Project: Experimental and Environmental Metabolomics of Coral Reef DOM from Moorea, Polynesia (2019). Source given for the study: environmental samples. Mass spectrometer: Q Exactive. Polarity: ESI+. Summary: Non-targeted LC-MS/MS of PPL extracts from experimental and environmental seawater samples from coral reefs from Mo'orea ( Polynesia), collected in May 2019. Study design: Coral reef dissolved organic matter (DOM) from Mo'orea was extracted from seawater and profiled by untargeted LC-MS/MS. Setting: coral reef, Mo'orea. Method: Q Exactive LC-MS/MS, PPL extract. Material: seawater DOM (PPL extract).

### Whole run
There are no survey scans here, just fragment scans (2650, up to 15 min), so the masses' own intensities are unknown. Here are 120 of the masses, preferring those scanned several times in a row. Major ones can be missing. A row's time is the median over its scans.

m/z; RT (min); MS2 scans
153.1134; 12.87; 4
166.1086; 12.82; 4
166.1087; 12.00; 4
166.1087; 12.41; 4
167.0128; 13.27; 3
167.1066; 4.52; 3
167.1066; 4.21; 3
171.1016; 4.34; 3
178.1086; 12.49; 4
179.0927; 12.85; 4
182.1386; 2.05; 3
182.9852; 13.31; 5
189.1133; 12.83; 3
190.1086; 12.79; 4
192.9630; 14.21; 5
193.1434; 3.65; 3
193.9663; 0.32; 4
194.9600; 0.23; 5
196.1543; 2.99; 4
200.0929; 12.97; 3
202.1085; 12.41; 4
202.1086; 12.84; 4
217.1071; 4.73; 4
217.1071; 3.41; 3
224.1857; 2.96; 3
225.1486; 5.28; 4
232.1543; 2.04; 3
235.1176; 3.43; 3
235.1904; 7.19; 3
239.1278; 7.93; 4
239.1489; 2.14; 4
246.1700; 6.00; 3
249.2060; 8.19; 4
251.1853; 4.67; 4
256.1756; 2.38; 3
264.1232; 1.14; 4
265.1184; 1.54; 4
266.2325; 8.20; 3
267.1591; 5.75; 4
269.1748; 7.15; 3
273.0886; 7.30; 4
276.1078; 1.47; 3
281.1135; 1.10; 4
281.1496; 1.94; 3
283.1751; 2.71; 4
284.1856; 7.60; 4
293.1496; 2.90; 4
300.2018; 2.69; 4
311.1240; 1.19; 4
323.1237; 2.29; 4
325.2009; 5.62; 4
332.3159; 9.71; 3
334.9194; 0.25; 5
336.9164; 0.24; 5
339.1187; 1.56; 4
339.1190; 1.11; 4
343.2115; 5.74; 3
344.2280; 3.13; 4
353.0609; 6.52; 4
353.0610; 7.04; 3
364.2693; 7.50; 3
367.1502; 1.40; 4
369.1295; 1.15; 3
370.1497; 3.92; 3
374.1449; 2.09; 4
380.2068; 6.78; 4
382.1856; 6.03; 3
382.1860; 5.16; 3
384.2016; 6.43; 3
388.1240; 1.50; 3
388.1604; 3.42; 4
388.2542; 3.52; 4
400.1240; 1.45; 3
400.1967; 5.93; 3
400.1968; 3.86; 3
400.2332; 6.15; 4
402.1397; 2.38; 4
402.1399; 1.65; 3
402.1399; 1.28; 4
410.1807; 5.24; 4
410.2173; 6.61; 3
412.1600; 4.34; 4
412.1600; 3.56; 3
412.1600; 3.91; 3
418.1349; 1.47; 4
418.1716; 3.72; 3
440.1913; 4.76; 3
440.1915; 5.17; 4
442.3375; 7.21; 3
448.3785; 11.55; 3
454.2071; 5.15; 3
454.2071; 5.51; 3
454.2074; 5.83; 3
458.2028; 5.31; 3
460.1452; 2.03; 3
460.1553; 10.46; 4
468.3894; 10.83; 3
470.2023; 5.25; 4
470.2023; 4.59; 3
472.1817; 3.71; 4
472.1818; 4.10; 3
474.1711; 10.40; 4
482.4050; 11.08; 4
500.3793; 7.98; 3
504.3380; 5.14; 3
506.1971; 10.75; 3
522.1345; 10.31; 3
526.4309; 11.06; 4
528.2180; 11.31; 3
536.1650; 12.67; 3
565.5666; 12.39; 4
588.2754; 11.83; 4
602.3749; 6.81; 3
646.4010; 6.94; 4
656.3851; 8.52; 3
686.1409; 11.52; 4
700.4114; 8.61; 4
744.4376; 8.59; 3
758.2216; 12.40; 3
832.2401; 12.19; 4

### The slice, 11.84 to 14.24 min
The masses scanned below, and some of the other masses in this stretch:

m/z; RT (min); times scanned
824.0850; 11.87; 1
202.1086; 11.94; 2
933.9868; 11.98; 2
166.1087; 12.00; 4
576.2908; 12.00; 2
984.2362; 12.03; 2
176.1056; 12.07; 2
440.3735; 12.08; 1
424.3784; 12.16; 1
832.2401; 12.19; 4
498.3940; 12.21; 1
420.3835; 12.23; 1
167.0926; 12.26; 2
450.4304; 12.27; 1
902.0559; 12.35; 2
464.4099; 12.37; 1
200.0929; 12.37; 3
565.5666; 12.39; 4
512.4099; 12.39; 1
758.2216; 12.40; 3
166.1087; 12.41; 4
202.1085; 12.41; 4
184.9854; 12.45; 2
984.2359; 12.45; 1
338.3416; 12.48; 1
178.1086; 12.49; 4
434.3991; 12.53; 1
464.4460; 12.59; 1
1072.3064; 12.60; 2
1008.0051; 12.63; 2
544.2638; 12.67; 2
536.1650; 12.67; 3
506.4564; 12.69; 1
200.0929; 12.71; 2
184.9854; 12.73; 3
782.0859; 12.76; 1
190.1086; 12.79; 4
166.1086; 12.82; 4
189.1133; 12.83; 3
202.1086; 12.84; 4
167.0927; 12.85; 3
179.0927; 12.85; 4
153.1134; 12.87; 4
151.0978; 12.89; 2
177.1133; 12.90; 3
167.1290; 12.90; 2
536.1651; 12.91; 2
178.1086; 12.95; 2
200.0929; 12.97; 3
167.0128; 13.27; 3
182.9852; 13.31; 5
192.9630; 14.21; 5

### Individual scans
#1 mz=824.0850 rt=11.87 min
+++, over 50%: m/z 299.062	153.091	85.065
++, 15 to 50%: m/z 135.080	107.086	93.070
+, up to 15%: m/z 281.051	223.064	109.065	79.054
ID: Fragments with one fitting formula: 153.091 C9H13O2+, 135.080 C9H11O+, 109.065 C7H9O+, 107.086 C8H11+, 93.070 C7H9+, 85.065 C5H9O+, 79.054 C6H7+.

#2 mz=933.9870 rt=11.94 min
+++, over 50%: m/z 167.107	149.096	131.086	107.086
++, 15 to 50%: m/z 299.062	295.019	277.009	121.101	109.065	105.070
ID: Fragments with one fitting formula: 167.107 C10H15O2+, 149.096 C10H13O+, 131.086 C10H11+, 121.101 C9H13+, 109.065 C7H9O+, 107.086 C8H11+, 105.070 C8H9+.

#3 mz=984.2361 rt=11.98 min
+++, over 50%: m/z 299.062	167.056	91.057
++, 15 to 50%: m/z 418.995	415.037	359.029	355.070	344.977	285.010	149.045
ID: Reads as siloxane background ion. Confidence 0.95.

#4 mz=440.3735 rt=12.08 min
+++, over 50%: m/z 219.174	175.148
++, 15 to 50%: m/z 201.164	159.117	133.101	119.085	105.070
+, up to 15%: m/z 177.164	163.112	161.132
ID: Best ion formula, uncertain: C26H50NO4+. Confidence 0.72.
Assigned peaks: 219.174 C15H23O+ | 201.164 C15H21+ | 177.164 C13H21+ | 175.148 C13H19+ | 163.112 C11H15O+ | 161.132 C12H17+ | 159.117 C12H15+ | 133.101 C10H13+ | 119.085 C9H11+ | 105.070 C8H9+

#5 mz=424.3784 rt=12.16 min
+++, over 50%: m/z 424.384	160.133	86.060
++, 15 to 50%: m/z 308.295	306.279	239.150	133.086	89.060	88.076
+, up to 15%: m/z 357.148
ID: Fragments with one fitting formula: 160.133 C8H18NO2+, 133.086 C6H13O3+, 89.060 C4H9O2+, 88.076 C4H10NO+, 86.060 C4H8NO+.

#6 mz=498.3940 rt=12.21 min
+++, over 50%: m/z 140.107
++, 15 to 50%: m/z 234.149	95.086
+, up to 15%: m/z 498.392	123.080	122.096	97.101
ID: The ion is C32H52NO3+. Confidence 0.97.
Assigned peaks: 498.392 C32H52NO3+ (precursor) | 234.149 C14H20NO2+ | 140.107 C8H14NO+ | 97.101 C7H13+ | 95.086 C7H11+

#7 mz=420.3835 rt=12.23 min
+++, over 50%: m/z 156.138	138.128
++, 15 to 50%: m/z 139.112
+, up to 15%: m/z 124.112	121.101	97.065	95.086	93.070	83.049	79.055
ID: The ion is C27H50NO2+. Confidence 0.97.
Assigned peaks: 156.138 C9H18NO+ | 139.112 C9H15O+ | 138.128 C9H16N+ | 95.086 C7H11+

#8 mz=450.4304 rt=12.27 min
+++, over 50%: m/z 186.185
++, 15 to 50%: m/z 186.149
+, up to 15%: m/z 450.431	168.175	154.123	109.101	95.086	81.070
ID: The ion is C29H56NO2+. Confidence 0.93.
Assigned peaks: 450.431 C29H56NO2+ (precursor) | 186.185 C11H24NO+ | 186.149 C10H20NO2+ | 168.175 C11H22N+ | 154.123 C9H16NO+ | 109.101 C8H13+ | 95.086 C7H11+ | 81.070 C6H9+

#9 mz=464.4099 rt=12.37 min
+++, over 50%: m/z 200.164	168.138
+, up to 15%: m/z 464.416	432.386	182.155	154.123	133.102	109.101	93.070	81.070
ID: The ion is C29H54NO3+. Confidence 0.98.
Assigned peaks: 200.164 C11H22NO2+ | 168.138 C10H18NO+ | 154.123 C9H16NO+ | 109.101 C8H13+

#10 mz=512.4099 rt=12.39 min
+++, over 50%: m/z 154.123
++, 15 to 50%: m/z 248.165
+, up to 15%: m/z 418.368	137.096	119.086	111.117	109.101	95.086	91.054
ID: The ion is C33H54NO3+. Confidence 0.99.
Assigned peaks: 418.368 C27H48NO2+ | 248.165 C15H22NO2+ | 154.123 C9H16NO+ | 137.096 C9H13O+ | 109.101 C8H13+

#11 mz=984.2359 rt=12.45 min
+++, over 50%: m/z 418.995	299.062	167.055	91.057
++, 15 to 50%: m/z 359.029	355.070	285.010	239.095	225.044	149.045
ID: Reads as siloxane background ion. Confidence 0.95.

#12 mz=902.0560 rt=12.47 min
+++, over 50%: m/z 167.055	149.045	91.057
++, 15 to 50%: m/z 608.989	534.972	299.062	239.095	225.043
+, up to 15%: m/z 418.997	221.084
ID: Reads as siloxane background ion. Confidence 0.95.

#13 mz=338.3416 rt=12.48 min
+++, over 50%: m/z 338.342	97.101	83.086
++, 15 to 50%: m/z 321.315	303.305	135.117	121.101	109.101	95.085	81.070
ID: Ion C22H44NO+, likely [M+H]+ of C22H43NO; structure open. Confidence 0.96. Class: Fatty Acyls.
Assigned peaks: 338.342 C22H44NO+ (precursor) | 321.315 C22H41O+ | 303.305 C22H39+ | 135.117 C10H15+ | 121.101 C9H13+ | 109.101 C8H13+ | 97.101 C7H13+ | 95.085 C7H11+ | 83.086 C6H11+ | 81.070 C6H9+

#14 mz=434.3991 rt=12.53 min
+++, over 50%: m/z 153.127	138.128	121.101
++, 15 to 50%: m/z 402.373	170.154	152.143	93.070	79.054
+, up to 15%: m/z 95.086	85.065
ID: The ion is C28H52NO2+. Confidence 0.99.
Assigned peaks: 402.373 C27H48NO+ | 170.154 C10H20NO+ | 153.127 C10H17O+ | 152.143 C10H18N+ | 138.128 C9H16N+ | 121.101 C9H13+ | 95.086 C7H11+ | 93.070 C7H9+ | 85.065 C5H9O+ | 79.054 C6H7+

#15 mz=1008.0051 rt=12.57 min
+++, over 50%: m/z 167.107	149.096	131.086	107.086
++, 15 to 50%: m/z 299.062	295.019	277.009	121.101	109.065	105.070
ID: Fragments with one fitting formula: 167.107 C10H15O2+, 149.096 C10H13O+, 131.086 C10H11+, 121.101 C9H13+, 109.065 C7H9O+, 107.086 C8H11+, 105.070 C8H9+.

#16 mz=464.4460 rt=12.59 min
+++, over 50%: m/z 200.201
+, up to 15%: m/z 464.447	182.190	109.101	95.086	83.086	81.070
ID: The ion is C30H58NO2+. Confidence 1.00.
Assigned peaks: 464.447 C30H58NO2+ (precursor) | 200.201 C12H26NO+ | 182.190 C12H24N+ | 109.101 C8H13+ | 95.086 C7H11+ | 81.070 C6H9+

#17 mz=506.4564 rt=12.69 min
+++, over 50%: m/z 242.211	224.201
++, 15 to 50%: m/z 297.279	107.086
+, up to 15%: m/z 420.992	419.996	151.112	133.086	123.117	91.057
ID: Ion C32H60NO3+, likely [M+H]+ of C32H59NO3; structure open. Confidence 0.85.
Assigned peaks: 297.279 C19H37O2+ | 242.211 C14H28NO2+ | 224.201 C14H26NO+ | 151.112 C10H15O+ | 123.117 C9H15+ | 107.086 C8H11+

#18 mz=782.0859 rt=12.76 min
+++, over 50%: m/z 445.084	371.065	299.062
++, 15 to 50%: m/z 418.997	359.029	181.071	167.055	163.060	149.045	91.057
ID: Fragments with one fitting formula: 163.060 C6H11O5+, 149.045 C5H9O5+.

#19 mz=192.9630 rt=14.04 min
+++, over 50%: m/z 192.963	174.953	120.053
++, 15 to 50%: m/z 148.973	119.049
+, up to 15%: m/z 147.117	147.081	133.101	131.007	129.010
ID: Best ion formula, uncertain: C7H5Cl2O2+. What was isolated is the M+2 isotope of that ion.

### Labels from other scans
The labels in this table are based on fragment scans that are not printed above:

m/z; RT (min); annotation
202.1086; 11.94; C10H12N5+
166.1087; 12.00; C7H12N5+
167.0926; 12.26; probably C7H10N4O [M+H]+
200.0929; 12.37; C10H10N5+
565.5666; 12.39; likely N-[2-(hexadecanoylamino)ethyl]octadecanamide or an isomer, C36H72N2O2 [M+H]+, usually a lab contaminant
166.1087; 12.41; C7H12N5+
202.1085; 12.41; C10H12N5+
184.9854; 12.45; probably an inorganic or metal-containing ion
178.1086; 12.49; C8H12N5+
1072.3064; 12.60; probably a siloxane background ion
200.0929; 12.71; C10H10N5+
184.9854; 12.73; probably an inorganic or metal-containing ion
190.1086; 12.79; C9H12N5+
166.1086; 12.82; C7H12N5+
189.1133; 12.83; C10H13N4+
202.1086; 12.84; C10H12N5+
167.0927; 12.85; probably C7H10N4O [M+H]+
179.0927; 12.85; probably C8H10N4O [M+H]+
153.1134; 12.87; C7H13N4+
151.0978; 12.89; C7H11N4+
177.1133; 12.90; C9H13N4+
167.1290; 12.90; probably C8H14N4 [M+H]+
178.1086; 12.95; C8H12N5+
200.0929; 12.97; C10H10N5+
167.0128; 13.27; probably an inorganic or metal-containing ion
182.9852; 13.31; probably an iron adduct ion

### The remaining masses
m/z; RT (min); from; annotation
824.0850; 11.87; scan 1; unknown
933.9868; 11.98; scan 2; unknown
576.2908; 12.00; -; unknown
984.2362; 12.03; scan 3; probably a siloxane background ion
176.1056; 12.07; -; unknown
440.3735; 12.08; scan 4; tentatively C26H50NO4+
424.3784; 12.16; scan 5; unknown
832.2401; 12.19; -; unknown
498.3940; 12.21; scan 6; C32H52NO3+
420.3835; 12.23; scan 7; C27H50NO2+
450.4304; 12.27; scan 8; C29H56NO2+
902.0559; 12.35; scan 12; probably a siloxane background ion
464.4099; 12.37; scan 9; C29H54NO3+
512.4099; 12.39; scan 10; C33H54NO3+
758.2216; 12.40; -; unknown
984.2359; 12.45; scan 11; probably a siloxane background ion
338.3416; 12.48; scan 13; probably C22H43NO [M+H]+
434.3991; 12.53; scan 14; C28H52NO2+
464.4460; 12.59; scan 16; C30H58NO2+
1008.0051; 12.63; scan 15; unknown
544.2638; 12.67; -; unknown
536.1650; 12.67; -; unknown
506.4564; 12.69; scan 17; probably C32H59NO3 [M+H]+
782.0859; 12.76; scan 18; unknown
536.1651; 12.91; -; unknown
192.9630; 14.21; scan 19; perhaps an isotope peak of C7H5Cl2O2+